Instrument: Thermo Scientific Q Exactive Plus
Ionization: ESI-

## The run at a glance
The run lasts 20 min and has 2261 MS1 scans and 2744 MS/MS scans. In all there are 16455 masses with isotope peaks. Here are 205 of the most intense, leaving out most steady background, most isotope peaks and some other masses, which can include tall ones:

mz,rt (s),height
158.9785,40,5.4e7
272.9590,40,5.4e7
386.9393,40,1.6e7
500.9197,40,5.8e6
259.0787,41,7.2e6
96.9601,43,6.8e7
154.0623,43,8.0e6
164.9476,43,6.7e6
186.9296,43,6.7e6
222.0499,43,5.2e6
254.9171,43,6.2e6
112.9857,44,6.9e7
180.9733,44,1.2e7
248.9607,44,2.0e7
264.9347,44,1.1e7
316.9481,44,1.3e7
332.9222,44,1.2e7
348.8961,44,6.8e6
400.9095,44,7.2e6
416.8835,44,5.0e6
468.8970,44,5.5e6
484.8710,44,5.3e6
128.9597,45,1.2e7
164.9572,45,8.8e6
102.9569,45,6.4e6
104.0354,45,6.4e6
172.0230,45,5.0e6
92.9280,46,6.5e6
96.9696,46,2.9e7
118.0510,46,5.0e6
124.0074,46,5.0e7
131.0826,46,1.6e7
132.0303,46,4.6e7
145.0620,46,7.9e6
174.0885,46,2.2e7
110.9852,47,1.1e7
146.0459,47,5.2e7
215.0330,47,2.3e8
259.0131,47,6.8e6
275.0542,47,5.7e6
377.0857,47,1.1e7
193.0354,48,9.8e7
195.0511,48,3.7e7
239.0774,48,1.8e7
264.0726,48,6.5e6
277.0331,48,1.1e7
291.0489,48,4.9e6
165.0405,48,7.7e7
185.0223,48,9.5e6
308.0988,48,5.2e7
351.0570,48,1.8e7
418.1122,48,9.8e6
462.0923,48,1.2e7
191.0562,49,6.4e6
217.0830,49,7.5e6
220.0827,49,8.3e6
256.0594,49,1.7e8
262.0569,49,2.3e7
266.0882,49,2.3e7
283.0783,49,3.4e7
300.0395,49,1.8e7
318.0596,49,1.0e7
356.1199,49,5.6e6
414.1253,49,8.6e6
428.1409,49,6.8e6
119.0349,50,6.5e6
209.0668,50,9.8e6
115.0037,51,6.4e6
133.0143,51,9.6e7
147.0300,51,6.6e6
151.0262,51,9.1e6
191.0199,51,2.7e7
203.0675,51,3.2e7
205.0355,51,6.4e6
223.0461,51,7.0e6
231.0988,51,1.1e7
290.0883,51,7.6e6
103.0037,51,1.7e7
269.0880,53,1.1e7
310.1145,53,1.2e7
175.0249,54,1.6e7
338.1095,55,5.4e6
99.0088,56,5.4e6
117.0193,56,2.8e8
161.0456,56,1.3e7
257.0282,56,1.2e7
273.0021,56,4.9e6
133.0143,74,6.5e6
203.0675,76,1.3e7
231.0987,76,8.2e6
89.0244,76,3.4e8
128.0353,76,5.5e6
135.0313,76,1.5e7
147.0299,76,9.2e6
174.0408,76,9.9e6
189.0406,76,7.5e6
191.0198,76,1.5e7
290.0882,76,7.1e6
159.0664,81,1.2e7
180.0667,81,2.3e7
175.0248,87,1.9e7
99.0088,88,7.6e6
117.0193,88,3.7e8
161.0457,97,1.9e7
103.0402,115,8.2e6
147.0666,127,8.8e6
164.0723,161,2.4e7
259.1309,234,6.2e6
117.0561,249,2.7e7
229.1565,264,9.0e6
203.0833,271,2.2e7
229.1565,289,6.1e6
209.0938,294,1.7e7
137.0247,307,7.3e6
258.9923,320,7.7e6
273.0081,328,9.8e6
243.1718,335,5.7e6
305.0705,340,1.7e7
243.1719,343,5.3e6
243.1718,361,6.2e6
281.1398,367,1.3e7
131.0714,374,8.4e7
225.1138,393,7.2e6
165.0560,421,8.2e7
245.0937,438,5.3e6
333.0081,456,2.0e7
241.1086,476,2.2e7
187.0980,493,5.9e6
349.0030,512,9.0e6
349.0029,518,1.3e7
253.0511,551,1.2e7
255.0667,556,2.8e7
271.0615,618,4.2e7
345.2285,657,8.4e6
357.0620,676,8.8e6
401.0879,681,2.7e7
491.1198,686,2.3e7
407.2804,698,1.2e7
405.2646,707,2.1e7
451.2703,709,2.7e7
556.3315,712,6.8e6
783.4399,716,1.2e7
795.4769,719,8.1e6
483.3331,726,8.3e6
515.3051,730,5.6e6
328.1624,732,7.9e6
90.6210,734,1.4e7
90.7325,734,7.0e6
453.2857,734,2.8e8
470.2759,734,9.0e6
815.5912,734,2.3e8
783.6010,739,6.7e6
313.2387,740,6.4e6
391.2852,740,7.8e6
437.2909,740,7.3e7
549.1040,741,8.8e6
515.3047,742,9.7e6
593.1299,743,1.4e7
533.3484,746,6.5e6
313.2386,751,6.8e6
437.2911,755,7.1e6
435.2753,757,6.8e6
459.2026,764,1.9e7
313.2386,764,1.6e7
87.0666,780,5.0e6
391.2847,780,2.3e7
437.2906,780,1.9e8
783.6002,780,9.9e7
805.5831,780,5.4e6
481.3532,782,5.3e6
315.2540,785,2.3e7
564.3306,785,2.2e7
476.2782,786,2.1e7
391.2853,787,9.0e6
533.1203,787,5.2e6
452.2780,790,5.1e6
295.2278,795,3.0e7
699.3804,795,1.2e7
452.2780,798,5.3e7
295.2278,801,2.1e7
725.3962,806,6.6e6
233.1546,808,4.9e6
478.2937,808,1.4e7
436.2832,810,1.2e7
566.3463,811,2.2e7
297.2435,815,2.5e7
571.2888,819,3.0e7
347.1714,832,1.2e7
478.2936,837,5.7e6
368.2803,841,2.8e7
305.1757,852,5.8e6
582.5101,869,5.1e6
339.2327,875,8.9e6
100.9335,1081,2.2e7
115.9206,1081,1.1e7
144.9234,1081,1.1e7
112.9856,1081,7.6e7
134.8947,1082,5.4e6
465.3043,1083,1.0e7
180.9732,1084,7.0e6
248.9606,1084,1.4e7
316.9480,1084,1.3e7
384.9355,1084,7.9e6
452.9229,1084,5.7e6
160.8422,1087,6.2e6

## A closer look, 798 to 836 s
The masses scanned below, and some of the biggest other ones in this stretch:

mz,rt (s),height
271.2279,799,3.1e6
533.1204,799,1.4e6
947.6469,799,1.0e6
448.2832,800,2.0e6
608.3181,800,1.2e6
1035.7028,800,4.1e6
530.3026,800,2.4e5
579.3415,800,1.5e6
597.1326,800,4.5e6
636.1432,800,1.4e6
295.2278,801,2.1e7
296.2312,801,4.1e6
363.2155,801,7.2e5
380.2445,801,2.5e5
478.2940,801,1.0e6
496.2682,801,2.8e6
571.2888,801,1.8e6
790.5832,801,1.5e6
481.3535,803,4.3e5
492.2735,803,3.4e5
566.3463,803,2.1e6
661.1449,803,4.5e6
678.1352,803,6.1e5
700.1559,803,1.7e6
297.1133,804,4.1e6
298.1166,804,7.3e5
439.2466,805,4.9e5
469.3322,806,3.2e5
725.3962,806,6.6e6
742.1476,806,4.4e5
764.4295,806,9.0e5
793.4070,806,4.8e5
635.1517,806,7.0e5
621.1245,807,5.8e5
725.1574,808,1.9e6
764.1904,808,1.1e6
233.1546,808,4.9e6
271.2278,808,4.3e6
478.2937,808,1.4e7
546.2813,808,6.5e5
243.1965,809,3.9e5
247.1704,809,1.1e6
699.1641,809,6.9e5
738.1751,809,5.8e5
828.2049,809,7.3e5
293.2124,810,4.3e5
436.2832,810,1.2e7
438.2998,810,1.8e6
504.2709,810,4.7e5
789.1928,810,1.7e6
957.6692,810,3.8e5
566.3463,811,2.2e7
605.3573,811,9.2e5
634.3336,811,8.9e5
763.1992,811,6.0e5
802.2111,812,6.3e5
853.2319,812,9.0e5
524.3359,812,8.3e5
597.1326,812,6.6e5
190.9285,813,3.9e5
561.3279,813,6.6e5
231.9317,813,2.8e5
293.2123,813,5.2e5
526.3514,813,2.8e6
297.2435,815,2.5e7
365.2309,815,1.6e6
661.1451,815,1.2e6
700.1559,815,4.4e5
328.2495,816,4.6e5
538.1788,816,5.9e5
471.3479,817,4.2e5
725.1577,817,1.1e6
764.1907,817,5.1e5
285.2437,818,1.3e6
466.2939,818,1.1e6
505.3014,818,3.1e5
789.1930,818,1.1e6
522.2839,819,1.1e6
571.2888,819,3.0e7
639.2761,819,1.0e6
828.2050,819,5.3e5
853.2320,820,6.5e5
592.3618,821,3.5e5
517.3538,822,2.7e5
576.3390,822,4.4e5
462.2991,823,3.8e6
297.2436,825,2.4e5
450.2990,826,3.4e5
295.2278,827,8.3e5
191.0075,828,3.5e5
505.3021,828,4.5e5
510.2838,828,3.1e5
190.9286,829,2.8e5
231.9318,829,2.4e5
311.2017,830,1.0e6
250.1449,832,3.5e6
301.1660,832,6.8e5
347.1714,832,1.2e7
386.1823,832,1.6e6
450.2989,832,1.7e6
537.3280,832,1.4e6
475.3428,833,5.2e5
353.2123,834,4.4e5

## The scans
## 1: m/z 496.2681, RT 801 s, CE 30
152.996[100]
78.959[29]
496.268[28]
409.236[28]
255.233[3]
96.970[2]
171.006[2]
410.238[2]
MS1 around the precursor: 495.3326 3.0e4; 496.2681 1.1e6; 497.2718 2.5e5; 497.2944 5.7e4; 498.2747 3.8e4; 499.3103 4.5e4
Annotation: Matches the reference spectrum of LPS 16:0: C22H44NO9P, ion [M-H]-. Belongs to lysophosphatidylserine.
Annotated peaks:
- 78.959 O3P-
- 96.970 H2O4P-
- 152.996 C3H6O5P-
- 255.233 C16H31O2-
- 409.236 C19H38O7P- loss of C3H5NO2
- 496.268 precursor

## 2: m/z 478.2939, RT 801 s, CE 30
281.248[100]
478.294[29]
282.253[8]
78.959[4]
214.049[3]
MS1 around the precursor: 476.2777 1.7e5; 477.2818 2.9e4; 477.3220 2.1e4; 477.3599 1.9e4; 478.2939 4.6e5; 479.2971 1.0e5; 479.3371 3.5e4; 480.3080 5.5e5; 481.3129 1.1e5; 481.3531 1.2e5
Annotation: Lipid: LPE 18:1 (C23H46NO7P, [M-H]-). Double-bond position and branching are not determined.
Annotated peaks:
- 281.248 C18H33O2-
- 478.294 precursor

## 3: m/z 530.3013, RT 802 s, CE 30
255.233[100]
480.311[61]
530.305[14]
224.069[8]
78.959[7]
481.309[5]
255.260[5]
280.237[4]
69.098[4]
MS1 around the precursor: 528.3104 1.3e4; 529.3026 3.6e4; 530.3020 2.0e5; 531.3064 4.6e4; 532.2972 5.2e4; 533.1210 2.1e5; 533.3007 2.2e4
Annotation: Likely the lipid LPC 16:0 (C24H50NO7P, [M+Cl]-). (p = 0.84).
Annotated peaks:
- 255.233 C16H31O2-
- 530.305 precursor

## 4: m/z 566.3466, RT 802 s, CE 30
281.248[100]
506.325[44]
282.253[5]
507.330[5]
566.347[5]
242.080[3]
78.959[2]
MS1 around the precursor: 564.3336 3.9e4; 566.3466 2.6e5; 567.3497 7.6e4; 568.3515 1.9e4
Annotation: lysophosphatidylcholine; LPC 18:1; C26H52NO7P; [M+HCOO]-. Double-bond position and branching are not determined.
Annotated peaks:
- 281.248 C18H33O2-
- 506.325 C25H49NO7P- loss of C2H4O2
- 566.347 precursor

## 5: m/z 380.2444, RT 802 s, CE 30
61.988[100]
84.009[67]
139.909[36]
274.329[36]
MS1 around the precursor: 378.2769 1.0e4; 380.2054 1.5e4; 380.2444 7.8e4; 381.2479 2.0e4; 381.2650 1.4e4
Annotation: Best ion formula, uncertain: C19H35NNaO5-. This ion alone may not settle the call. (p = 0.71).
Annotated peaks:
- 84.009 C3H2NO2-

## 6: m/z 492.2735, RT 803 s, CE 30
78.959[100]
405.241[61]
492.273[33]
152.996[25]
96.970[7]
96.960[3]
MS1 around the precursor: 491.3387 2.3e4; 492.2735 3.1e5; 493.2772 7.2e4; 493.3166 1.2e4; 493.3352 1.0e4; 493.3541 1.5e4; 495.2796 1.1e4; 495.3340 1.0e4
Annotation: Ion C23H43NO8P-, likely [M-H]- of C23H44NO8P; structure open. (p = 0.91). Likely class: Glycerophospholipids.
Annotated peaks:
- 78.959 O3P-
- 96.970 H2O4P-
- 152.996 C3H6O5P-
- 405.241 C20H38O6P- loss of C3H5NO2
- 492.273 precursor

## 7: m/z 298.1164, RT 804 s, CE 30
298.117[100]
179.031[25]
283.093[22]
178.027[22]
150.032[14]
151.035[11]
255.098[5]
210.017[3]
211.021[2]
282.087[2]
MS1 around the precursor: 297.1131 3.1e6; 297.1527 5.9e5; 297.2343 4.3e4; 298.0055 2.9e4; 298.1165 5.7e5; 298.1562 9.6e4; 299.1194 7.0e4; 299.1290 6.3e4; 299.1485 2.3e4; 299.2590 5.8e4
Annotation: Ion formula C18H17O4-; adduct and structure open. What was isolated is the M+1 isotope of that ion.

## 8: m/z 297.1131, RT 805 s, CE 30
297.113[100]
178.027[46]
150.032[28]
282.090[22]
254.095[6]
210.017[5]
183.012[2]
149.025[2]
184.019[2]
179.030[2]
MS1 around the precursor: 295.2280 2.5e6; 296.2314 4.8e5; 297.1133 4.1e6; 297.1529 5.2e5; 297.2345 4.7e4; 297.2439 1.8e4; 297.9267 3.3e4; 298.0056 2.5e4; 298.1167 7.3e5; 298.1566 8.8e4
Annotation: Ion C18H17O4-, likely [M-H]- of C18H18O4; structure open. (p = 0.99).
Annotated peaks:
- 150.032 C8H6O3-•
- 178.027 C9H6O4-•
- 254.095 C16H14O3-•
- 282.090 C17H14O4-•
- 297.113 precursor
Structure candidates for C18H18O4 [M-H]-, most likely first:
- 7-hydroxy-5-methoxy-6,8-dimethyl flavanone, COc1c(C)c(O)c(C)c2c1C(=O)CC(c1ccccc1)O2 (7%)
- 5-hydroxy-7-methoxy-6,8-dimethylflavanone, COc1c(C)c(O)c2c(c1C)OC(c1ccccc1)CC2=O (4%)
- not listed (89%)

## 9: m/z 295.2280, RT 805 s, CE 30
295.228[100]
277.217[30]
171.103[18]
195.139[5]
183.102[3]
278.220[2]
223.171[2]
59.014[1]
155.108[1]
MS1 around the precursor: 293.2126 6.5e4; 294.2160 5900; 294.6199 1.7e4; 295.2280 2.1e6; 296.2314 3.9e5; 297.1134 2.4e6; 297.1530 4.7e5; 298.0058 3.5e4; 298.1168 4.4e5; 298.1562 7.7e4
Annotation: [M-H]- of FA 18:2;O, C18H32O3; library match, given at the level the spectrum supports. Compound class: fatty acid.
Annotated peaks:
- 59.014 C2H3O2-
- 171.103 C9H15O3-
- 277.217 C18H29O2- loss of H2O
- 295.228 precursor

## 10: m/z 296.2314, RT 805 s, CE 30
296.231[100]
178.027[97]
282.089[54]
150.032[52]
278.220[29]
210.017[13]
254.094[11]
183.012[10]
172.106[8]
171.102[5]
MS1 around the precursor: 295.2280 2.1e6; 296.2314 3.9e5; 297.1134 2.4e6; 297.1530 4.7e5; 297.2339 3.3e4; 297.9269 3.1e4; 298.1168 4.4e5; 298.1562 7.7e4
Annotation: Ion formula C18H31O3-; adduct and structure open. What was isolated is the M+1 isotope of that ion.

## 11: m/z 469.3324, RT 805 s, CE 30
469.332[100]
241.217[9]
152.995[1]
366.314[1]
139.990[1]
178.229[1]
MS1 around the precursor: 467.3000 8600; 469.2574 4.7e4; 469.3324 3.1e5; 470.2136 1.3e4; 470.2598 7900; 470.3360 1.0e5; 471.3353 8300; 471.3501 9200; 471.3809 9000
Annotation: Ion formula C30H45O4-; adduct and structure open. (p = 0.94).
Annotated peaks:
- 241.217 C15H29O2-
- 469.332 precursor
Structure candidates for C30H46O4 [M-H]-, most likely first:
- enoxolone, CC1(C(=O)O)CCC2(C)CCC3(C)C(=CC(=O)C4C5(C)CCC(O)C(C)(C)C5CCC43C)C2C1 (36%)
- not listed (64%)

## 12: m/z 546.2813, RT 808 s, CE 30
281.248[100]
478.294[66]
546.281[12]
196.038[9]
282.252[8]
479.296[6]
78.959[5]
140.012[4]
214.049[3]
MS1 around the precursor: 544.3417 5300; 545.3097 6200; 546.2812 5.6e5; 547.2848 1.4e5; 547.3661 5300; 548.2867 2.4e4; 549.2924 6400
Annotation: Likely the lipid LPE 18:1 (C23H46NO7P, [M-H+HCOONa]-). This ion alone may not settle the call. (p = 0.77).
Annotated peaks:
- 78.959 O3P-
- 281.248 C18H33O2-
- 546.281 precursor

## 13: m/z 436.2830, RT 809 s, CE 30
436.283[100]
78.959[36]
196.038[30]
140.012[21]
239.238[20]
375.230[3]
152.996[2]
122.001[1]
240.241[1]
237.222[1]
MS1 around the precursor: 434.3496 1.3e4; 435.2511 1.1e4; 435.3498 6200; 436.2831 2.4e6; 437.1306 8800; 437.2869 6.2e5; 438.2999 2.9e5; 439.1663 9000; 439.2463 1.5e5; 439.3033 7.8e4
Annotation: Ion formula C21H43NO6P-; adduct and structure open. (p = 1.00). Likely class: Glycerophospholipids.
Annotated peaks:
- 78.959 O3P-
- 140.012 C2H7NO4P-
- 152.996 C3H6O5P-
- 196.038 C5H11NO5P-
- 239.238 C16H31O-
- 375.230 C19H36O5P- loss of C2H7NO
- 436.283 precursor

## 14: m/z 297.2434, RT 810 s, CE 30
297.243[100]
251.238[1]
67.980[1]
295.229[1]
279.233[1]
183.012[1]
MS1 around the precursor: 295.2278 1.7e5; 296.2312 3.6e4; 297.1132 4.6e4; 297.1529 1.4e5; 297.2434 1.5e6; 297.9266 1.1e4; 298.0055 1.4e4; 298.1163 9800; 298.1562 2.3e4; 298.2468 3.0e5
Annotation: Ion formula C18H33O3-; adduct and structure open.

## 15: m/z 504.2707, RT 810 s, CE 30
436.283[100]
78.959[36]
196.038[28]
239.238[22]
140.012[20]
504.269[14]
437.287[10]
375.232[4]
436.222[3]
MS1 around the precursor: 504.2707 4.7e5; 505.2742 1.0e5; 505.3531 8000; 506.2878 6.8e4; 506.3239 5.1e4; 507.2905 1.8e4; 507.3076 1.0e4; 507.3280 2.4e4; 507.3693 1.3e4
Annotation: A weak lead: LPE O-16:1, C21H44NO6P, [M-H+HCOONa]-. This ion alone may not settle the call. (p = 0.63).
Annotated peaks:
- 78.959 O3P-
- 239.238 C16H31O-
- 375.232 C19H36O5P-
- 504.269 precursor

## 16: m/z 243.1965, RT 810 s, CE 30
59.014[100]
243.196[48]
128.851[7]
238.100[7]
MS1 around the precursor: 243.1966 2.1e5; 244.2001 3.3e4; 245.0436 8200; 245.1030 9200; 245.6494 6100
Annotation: Ion C14H27O3-, likely [M-H]- of C14H28O3; structure open. (p = 0.98).
Annotated peaks:
- 59.014 C2H3O2-
- 243.196 precursor
Structure candidates for C14H28O3 [M-H]-, most likely first:
- hydroxytetradecanoate, CCCCCCCCCCCC(O)CC(=O)O (41%)
- not listed (59%)

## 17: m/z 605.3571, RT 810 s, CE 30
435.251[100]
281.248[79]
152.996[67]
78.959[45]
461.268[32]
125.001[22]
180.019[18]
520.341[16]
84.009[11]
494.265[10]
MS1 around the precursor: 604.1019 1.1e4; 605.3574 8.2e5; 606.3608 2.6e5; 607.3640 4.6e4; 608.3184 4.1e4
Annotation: Formula candidates: C29H54N2O9P- 0.09.

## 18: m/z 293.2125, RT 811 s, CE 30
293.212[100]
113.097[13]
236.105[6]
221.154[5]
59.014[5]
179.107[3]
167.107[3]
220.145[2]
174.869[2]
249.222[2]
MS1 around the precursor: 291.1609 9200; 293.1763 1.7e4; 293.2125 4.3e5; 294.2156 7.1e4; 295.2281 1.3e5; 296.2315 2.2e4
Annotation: Ion formula C18H29O3-; adduct and structure open. (p = 1.00). Likely class: Fatty Acyls.
Annotated peaks:
- 59.014 C2H3O2-
- 113.097 C7H13O-
- 167.107 C10H15O2-
- 179.107 C11H15O2-
- 221.154 C14H21O2- loss of C4H8O
- 249.222 C17H29O- loss of CO2
- 293.212 precursor

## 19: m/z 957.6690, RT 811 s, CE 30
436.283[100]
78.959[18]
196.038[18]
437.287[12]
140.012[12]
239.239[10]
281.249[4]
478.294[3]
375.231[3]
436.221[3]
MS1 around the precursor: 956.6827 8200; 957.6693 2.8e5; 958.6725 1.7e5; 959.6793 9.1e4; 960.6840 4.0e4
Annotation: A weak lead: LPC O-16:1, C24H50NO6P, [2M-H]-. This ion alone may not settle the call. (p = 0.57).
Annotated peaks:
- 78.959 O3P-
- 140.012 C2H7NO4P-
- 196.038 C5H11NO5P-
- 239.239 C16H31O-
- 436.283 C21H43NO6P-

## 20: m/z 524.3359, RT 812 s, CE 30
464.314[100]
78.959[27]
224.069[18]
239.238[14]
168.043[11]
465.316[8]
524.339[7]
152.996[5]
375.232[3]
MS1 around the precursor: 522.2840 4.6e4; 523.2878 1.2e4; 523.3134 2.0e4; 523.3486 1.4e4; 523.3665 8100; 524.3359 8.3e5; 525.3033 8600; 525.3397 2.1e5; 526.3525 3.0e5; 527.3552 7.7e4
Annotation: Ion formula C25H51NO8P-; adduct and structure open. (p = 0.99). Likely class: Glycerophospholipids.
Annotated peaks:
- 78.959 O3P-
- 152.996 C3H6O5P-
- 168.043 C4H11NO4P-
- 224.069 C7H15NO5P-
- 239.238 C16H31O-
- 464.314 C23H47NO6P- loss of C2H4O2
- 524.339 precursor

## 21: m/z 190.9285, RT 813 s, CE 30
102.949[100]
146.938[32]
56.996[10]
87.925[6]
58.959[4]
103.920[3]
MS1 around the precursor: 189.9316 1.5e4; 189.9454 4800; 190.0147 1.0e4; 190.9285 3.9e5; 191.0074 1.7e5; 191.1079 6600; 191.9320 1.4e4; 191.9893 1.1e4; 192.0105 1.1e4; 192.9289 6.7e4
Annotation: Reads as inorganic or metal-containing ion. (p = 0.80)

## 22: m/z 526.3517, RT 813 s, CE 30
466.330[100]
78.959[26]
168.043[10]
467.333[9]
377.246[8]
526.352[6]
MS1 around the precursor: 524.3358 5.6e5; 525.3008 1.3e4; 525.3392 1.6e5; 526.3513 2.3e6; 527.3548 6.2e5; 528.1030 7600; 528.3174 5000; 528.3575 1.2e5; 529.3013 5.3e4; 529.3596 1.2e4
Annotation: Ion formula C25H53NO8P-; adduct and structure open. (p = 0.99). Likely class: Glycerophospholipids.
Annotated peaks:
- 78.959 O3P-
- 168.043 C4H11NO4P-
- 377.246 C19H38O5P-
- 466.330 C23H49NO6P- loss of C2H4O2
- 526.352 precursor

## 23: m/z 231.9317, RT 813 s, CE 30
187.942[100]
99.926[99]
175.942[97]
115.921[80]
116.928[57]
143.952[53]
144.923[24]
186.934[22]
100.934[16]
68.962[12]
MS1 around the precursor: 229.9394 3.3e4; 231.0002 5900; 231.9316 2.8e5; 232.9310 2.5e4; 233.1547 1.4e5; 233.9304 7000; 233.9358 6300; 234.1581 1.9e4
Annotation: Reads as inorganic or metal-containing ion. (p = 0.80)

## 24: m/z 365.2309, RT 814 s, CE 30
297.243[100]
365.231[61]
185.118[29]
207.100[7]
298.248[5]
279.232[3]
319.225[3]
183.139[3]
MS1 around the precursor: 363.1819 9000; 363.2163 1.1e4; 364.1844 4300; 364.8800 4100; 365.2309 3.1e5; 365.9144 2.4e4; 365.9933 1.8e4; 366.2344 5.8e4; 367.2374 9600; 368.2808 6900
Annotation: Ion formula C19H34NaO5-; adduct and structure open. (p = 0.98). Likely class: Fatty Acyls. This ion alone may not settle the call.
Annotated peaks:
- 185.118 C10H17O3-
- 207.100 C10H16NaO3-
- 297.243 C18H33O3- loss of CHNaO2
- 365.231 precursor

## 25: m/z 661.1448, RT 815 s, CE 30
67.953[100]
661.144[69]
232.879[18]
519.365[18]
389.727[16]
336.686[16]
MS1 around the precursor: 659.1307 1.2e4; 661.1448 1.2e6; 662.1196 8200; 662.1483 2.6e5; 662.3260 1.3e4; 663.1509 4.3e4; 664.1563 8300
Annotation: Reads as inorganic or metal-containing ion. (p = 0.65)

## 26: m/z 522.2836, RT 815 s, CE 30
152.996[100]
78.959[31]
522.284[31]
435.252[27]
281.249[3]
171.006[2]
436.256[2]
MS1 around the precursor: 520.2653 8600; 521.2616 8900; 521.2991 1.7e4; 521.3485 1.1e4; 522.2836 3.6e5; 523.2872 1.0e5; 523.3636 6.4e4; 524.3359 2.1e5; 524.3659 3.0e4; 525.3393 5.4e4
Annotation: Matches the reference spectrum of LPS 18:1: C24H46NO9P, ion [M-H]-. Class: lysophosphatidylserine.
Annotated peaks:
- 78.959 O3P-
- 152.996 C3H6O5P-
- 171.006 C3H8O6P-
- 435.252 C21H40O7P- loss of C3H5NO2
- 522.284 precursor

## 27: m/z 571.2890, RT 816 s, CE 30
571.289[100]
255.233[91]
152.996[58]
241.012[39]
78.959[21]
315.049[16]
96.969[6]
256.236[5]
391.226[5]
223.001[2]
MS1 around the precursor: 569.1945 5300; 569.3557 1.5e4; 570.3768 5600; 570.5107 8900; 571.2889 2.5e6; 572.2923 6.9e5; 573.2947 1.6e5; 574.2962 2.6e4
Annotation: LPI 16:0, C25H49O12P, [M-H]-; lysophosphatidylinositol by its class-specific fragments.
Annotated peaks:
- 78.959 O3P-
- 96.969 H2O4P-
- 152.996 C3H6O5P-
- 241.012 C6H10O8P-
- 255.233 C16H31O2-
- 315.049 C9H16O10P-
- 391.226 C19H36O6P-
- 571.289 precursor

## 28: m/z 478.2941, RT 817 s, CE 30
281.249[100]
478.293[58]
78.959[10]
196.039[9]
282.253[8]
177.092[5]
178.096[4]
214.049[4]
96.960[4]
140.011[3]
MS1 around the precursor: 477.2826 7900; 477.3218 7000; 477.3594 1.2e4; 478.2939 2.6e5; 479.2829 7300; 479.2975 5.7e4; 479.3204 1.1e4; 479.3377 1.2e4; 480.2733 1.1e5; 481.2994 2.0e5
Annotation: Comes out with scan 12, and the two masses fit one molecule, C23H46NO7P, as [M-H+HCOONa]- there and [M-H]- here. Fragments are those of a lysophosphatidylethanolamine. Mass fits LPE 18:1, C23H46NO7P, as [M-H]-.
Annotated peaks:
- 78.959 O3P-
- 177.092 C11H13O2-
- 196.039 C5H11NO5P-
- 281.249 C18H33O2-
- 478.293 precursor

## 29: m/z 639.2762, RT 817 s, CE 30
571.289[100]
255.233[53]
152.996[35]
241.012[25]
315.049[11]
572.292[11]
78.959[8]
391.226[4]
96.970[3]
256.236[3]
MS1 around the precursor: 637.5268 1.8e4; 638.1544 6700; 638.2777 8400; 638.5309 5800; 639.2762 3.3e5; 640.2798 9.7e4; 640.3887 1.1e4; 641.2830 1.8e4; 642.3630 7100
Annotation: Elutes with scan 27, and the two masses fit one molecule, C25H49O12P, as [M-H]- there and [M-H+HCOONa]- here. A weak lead: LPI 16:0, C25H49O12P, [M-H+HCOONa]-. This ion alone may not settle the call. (p = 0.61).
Annotated peaks:
- 78.959 O3P-
- 255.233 C16H31O2-

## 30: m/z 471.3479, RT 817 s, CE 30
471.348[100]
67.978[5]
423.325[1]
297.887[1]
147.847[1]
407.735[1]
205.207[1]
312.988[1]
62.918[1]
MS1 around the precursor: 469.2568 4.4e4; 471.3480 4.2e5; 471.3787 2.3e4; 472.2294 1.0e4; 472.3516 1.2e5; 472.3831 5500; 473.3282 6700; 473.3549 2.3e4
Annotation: Ion formula C30H47O4-; adduct and structure open. This scan alone may not settle the call.

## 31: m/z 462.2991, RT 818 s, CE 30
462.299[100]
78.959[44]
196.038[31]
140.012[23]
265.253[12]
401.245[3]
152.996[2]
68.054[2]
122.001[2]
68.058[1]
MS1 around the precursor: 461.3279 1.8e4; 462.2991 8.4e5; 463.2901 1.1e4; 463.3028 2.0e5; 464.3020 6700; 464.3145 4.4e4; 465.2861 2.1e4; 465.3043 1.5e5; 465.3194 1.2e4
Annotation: Ion formula C23H45NO6P-; adduct and structure open. (p = 1.00). Likely class: Glycerophospholipids.
Annotated peaks:
- 78.959 O3P-
- 140.012 C2H7NO4P-
- 152.996 C3H6O5P-
- 196.038 C5H11NO5P-
- 265.253 C18H33O-
- 401.245 C21H38O5P- loss of C2H7NO
- 462.299 precursor

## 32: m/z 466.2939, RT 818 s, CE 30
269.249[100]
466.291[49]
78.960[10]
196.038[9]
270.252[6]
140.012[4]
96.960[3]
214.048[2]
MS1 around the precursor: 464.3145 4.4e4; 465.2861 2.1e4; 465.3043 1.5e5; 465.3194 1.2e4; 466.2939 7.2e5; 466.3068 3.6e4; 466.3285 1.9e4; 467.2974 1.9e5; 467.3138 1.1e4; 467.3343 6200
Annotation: Level 3: LPE 17:0 | C22H46NO7P | [M-H]-. Branching and the place of the chain on the backbone are not determined.
Annotated peaks:
- 78.960 O3P-
- 196.038 C5H11NO5P-
- 269.249 C17H33O2-
- 466.291 precursor

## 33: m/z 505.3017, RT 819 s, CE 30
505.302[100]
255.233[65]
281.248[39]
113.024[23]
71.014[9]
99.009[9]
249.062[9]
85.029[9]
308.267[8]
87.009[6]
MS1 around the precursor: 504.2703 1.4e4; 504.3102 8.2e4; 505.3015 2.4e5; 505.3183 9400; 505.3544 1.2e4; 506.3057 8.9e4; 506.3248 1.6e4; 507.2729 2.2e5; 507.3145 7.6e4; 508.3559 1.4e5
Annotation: Ion formula C25H45O10-; adduct and structure open. (p = 0.99).
Annotated peaks:
- 71.014 C3H3O2-
- 85.029 C4H5O2-
- 87.009 C3H3O3-
- 99.009 C4H3O3-
- 113.024 C5H5O3-
- 249.062 C9H13O8-
- 255.233 C16H31O2-
- 281.248 C18H33O2-
- 505.302 precursor

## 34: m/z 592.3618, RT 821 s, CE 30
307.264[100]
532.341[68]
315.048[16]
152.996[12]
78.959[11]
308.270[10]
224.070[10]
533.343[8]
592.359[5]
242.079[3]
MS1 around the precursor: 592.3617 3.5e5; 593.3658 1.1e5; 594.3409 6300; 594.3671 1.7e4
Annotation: Level 3: LPC 20:2 | C28H54NO7P | [M+HCOO]-. The chain is known only by its carbons and double bonds.
Annotated peaks:
- 78.959 O3P-
- 152.996 C3H6O5P-
- 224.070 C7H15NO5P-
- 307.264 C20H35O2-
- 532.341 C27H51NO7P- loss of C2H4O2
- 592.359 precursor

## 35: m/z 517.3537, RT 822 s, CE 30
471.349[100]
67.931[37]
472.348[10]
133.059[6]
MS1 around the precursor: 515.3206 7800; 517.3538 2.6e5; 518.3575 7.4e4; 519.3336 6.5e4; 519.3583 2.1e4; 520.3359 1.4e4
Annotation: Ion formula C31H49O6-; adduct and structure open. (p = 1.00). Likely class: Prenol lipids.
Annotated peaks:
- 471.349 C30H47O4- loss of CH2O2

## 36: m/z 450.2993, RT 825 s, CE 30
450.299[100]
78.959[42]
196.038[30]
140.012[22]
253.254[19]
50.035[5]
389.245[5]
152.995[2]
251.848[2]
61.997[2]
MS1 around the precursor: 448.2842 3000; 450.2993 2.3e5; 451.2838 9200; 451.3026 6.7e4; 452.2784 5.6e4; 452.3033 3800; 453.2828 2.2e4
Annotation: Ion formula C22H45NO6P-; adduct and structure open. (p = 1.00). Likely class: Glycerophospholipids.
Annotated peaks:
- 78.959 O3P-
- 140.012 C2H7NO4P-
- 152.995 C3H6O5P-
- 196.038 C5H11NO5P-
- 253.254 C17H33O-
- 389.245 C20H38O5P- loss of C2H7NO
- 450.299 precursor

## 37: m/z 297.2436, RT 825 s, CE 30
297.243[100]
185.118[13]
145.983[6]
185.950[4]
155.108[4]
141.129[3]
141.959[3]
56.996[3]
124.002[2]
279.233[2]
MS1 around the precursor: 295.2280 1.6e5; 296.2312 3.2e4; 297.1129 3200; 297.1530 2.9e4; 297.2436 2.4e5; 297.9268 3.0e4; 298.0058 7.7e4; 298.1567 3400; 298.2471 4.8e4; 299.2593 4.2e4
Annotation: Ion formula C18H33O3-; adduct and structure open.

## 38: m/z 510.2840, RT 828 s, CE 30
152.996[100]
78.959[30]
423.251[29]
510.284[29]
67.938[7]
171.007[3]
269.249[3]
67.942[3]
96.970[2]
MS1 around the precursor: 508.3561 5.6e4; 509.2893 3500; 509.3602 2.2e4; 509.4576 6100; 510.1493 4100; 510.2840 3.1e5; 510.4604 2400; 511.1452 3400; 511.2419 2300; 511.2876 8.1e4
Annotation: Ion C23H45NO9P-, likely [M-H]- of C23H46NO9P; structure open. (p = 0.95). Likely class: Glycerophospholipids.
Annotated peaks:
- 78.959 O3P-
- 152.996 C3H6O5P-
- 423.251 C20H40O7P- loss of C3H5NO2
- 510.284 precursor
Structure candidates for C23H46NO9P [M-H]-, most likely first:
- CCCCCCCCCCCCCCCC(=O)OCC(O)COP(=O)(O)OC(C)C(N)C(=O)O (21%)
- CCCCCCCCCCCCCCCC(=O)OCC(O)COP(=O)(O)OCC(NC)C(=O)O (in silico) (5%)
- CCCCCCCCCCCCCC(C)C(=O)OCC(O)COP(=O)(O)OC(C)C(N)C(=O)O (4%)
- not listed (70%)

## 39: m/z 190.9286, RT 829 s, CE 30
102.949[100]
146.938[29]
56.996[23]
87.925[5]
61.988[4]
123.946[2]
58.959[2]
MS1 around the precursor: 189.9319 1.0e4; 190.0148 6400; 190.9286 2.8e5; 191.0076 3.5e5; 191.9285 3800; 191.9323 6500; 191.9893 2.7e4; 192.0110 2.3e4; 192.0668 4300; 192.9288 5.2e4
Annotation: Reads as inorganic or metal-containing ion. (p = 0.80) The spectrum may be mixed.

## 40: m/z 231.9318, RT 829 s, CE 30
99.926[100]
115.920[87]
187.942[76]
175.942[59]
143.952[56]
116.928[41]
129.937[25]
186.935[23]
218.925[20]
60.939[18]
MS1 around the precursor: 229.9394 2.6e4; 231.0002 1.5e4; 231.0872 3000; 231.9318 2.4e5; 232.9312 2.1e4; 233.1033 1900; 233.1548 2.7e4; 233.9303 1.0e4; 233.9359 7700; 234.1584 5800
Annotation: Reads as inorganic or metal-containing ion. (p = 0.80)

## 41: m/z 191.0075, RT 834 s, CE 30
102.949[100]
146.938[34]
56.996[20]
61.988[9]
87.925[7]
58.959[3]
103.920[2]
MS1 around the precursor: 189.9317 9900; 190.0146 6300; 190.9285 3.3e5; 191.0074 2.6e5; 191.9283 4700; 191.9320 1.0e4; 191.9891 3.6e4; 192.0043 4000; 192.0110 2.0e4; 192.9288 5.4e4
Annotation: Best ion formula, uncertain: C6H4N2NaO4-. This ion alone may not settle the call. Some main peaks are unassigned, so the spectrum may be mixed. The spectrum may be mixed.

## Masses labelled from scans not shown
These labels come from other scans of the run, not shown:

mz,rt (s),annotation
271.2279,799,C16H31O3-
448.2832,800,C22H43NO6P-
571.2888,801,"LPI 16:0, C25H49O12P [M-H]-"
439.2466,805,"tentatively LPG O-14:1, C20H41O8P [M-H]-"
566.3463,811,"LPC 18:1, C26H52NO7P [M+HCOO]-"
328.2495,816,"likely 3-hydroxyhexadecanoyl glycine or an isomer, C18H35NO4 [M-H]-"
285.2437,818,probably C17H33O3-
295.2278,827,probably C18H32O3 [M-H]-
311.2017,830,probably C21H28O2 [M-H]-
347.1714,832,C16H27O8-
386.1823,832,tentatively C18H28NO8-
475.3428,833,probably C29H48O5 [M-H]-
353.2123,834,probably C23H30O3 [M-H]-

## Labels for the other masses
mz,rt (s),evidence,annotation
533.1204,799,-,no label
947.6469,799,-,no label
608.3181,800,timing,probably [M+CF3COO]- of the molecule that gives 530.3026 (likely LPC 16:0)
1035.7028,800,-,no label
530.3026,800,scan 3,"likely LPC 16:0, C24H50NO7P [M+Cl]-"
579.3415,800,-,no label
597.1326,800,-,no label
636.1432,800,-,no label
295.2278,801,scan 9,"putatively FA 18:2;O, C18H32O3 [M-H]-"
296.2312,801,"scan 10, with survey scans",probably an isotope peak of 295.2278
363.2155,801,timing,probably [M-H+HCOONa]- of the molecule that gives 295.2278 (putatively FA 18:2;O)
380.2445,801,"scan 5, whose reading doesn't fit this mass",no label
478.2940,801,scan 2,"LPE 18:1, C23H46NO7P [M-H]-"
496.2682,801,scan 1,"putatively LPS 16:0, C22H44NO9P [M-H]-"
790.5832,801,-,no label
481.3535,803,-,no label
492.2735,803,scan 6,probably C23H44NO8P [M-H]-
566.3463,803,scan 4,"LPC 18:1, C26H52NO7P [M+HCOO]-"
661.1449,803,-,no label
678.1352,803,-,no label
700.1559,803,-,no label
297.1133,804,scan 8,probably C18H18O4 [M-H]-
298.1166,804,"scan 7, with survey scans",probably an isotope peak of 297.1133
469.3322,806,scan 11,C30H45O4-
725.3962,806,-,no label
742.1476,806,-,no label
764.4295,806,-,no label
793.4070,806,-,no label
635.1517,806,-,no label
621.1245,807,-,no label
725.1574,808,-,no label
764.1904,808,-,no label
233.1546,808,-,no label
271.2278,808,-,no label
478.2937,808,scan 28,"LPE 18:1, C23H46NO7P [M-H]-"
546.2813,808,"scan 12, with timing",probably [M-H+HCOONa]- of the molecule that gives 478.2937 (LPE 18:1)
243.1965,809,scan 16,probably C14H28O3 [M-H]-
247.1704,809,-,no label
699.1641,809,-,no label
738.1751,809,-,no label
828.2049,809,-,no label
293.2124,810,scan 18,C18H29O3-
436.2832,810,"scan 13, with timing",probably [M-H]- of the molecule that gives 504.2709 (tentatively LPE O-16:1)
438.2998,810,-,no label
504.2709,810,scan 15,"tentatively LPE O-16:1, C21H44NO6P [M-H+HCOONa]-"
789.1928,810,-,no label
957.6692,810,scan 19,"tentatively LPC O-16:1, C24H50NO6P [2M-H]-"
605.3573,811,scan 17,no label
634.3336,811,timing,probably [M+HCOO+HCOONa]- of the molecule that gives 566.3463 (LPC 18:1)
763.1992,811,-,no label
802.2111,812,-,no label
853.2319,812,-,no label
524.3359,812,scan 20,C25H51NO8P-
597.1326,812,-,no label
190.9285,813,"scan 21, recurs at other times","probably an inorganic or metal-containing ion (perhaps background, or a peak's tail)"
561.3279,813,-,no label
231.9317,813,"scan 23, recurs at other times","probably an inorganic or metal-containing ion (perhaps background, or a peak's tail)"
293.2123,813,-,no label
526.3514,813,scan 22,C25H53NO8P-
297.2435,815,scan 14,probably C18H33O3-
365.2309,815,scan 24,probably C19H34NaO5-
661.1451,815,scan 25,probably an inorganic or metal-containing ion
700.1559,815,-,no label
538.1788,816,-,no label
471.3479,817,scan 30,probably C30H47O4-
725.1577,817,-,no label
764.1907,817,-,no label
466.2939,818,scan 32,"LPE 17:0, C22H46NO7P [M-H]-"
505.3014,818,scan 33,C25H45O10-
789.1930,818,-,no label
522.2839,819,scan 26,"putatively LPS 18:1, C24H46NO9P [M-H]-"
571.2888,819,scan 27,"LPI 16:0, C25H49O12P [M-H]-"
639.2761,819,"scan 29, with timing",probably [M-H+HCOONa]- of the molecule that gives 571.2888 (LPI 16:0)
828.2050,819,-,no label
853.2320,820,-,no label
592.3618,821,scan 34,"LPC 20:2, C28H54NO7P [M+HCOO]-"
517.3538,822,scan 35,C31H49O6-
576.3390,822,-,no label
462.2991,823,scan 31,C23H45NO6P-
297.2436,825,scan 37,probably C18H33O3-
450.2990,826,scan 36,C22H45NO6P-
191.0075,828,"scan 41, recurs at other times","tentatively C6H4N2NaO4- (the spectrum may be mixed) (perhaps background, or a peak's tail)"
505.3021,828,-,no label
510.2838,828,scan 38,probably C23H46NO9P [M-H]-
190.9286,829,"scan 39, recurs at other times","probably an inorganic or metal-containing ion (perhaps background, or a peak's tail)"
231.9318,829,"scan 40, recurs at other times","probably an inorganic or metal-containing ion (perhaps background, or a peak's tail)"
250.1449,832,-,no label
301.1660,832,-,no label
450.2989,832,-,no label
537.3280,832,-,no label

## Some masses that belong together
- At 800 s, 2 masses probably come from one molecule, likely LPC 16:0 (C24H50NO7P): 530.3026 [M+Cl]- and 608.3181 [M+CF3COO]-.
- At 801 s, 2 masses probably come from one molecule, putatively FA 18:2;O (C18H32O3): 295.2278 [M-H]- and 363.2155 [M-H+HCOONa]-.
- At 808 s, 2 masses probably come from one molecule, LPE 18:1 (C23H46NO7P): 478.2937 [M-H]- and 546.2813 [M-H+HCOONa]-.
- At 810 s, 2 masses probably come from one molecule, tentatively LPE O-16:1 (C21H44NO6P): 504.2709 [M-H+HCOONa]- and 436.2832 [M-H]-.
- At 811 s, 2 masses probably come from one molecule, LPC 18:1 (C26H52NO7P): 566.3463 [M+HCOO]- and 634.3336 [M+HCOO+HCOONa]-.
- At 819 s, 2 masses probably come from one molecule, LPI 16:0 (C25H49O12P): 571.2888 [M-H]- and 639.2761 [M-H+HCOONa]-.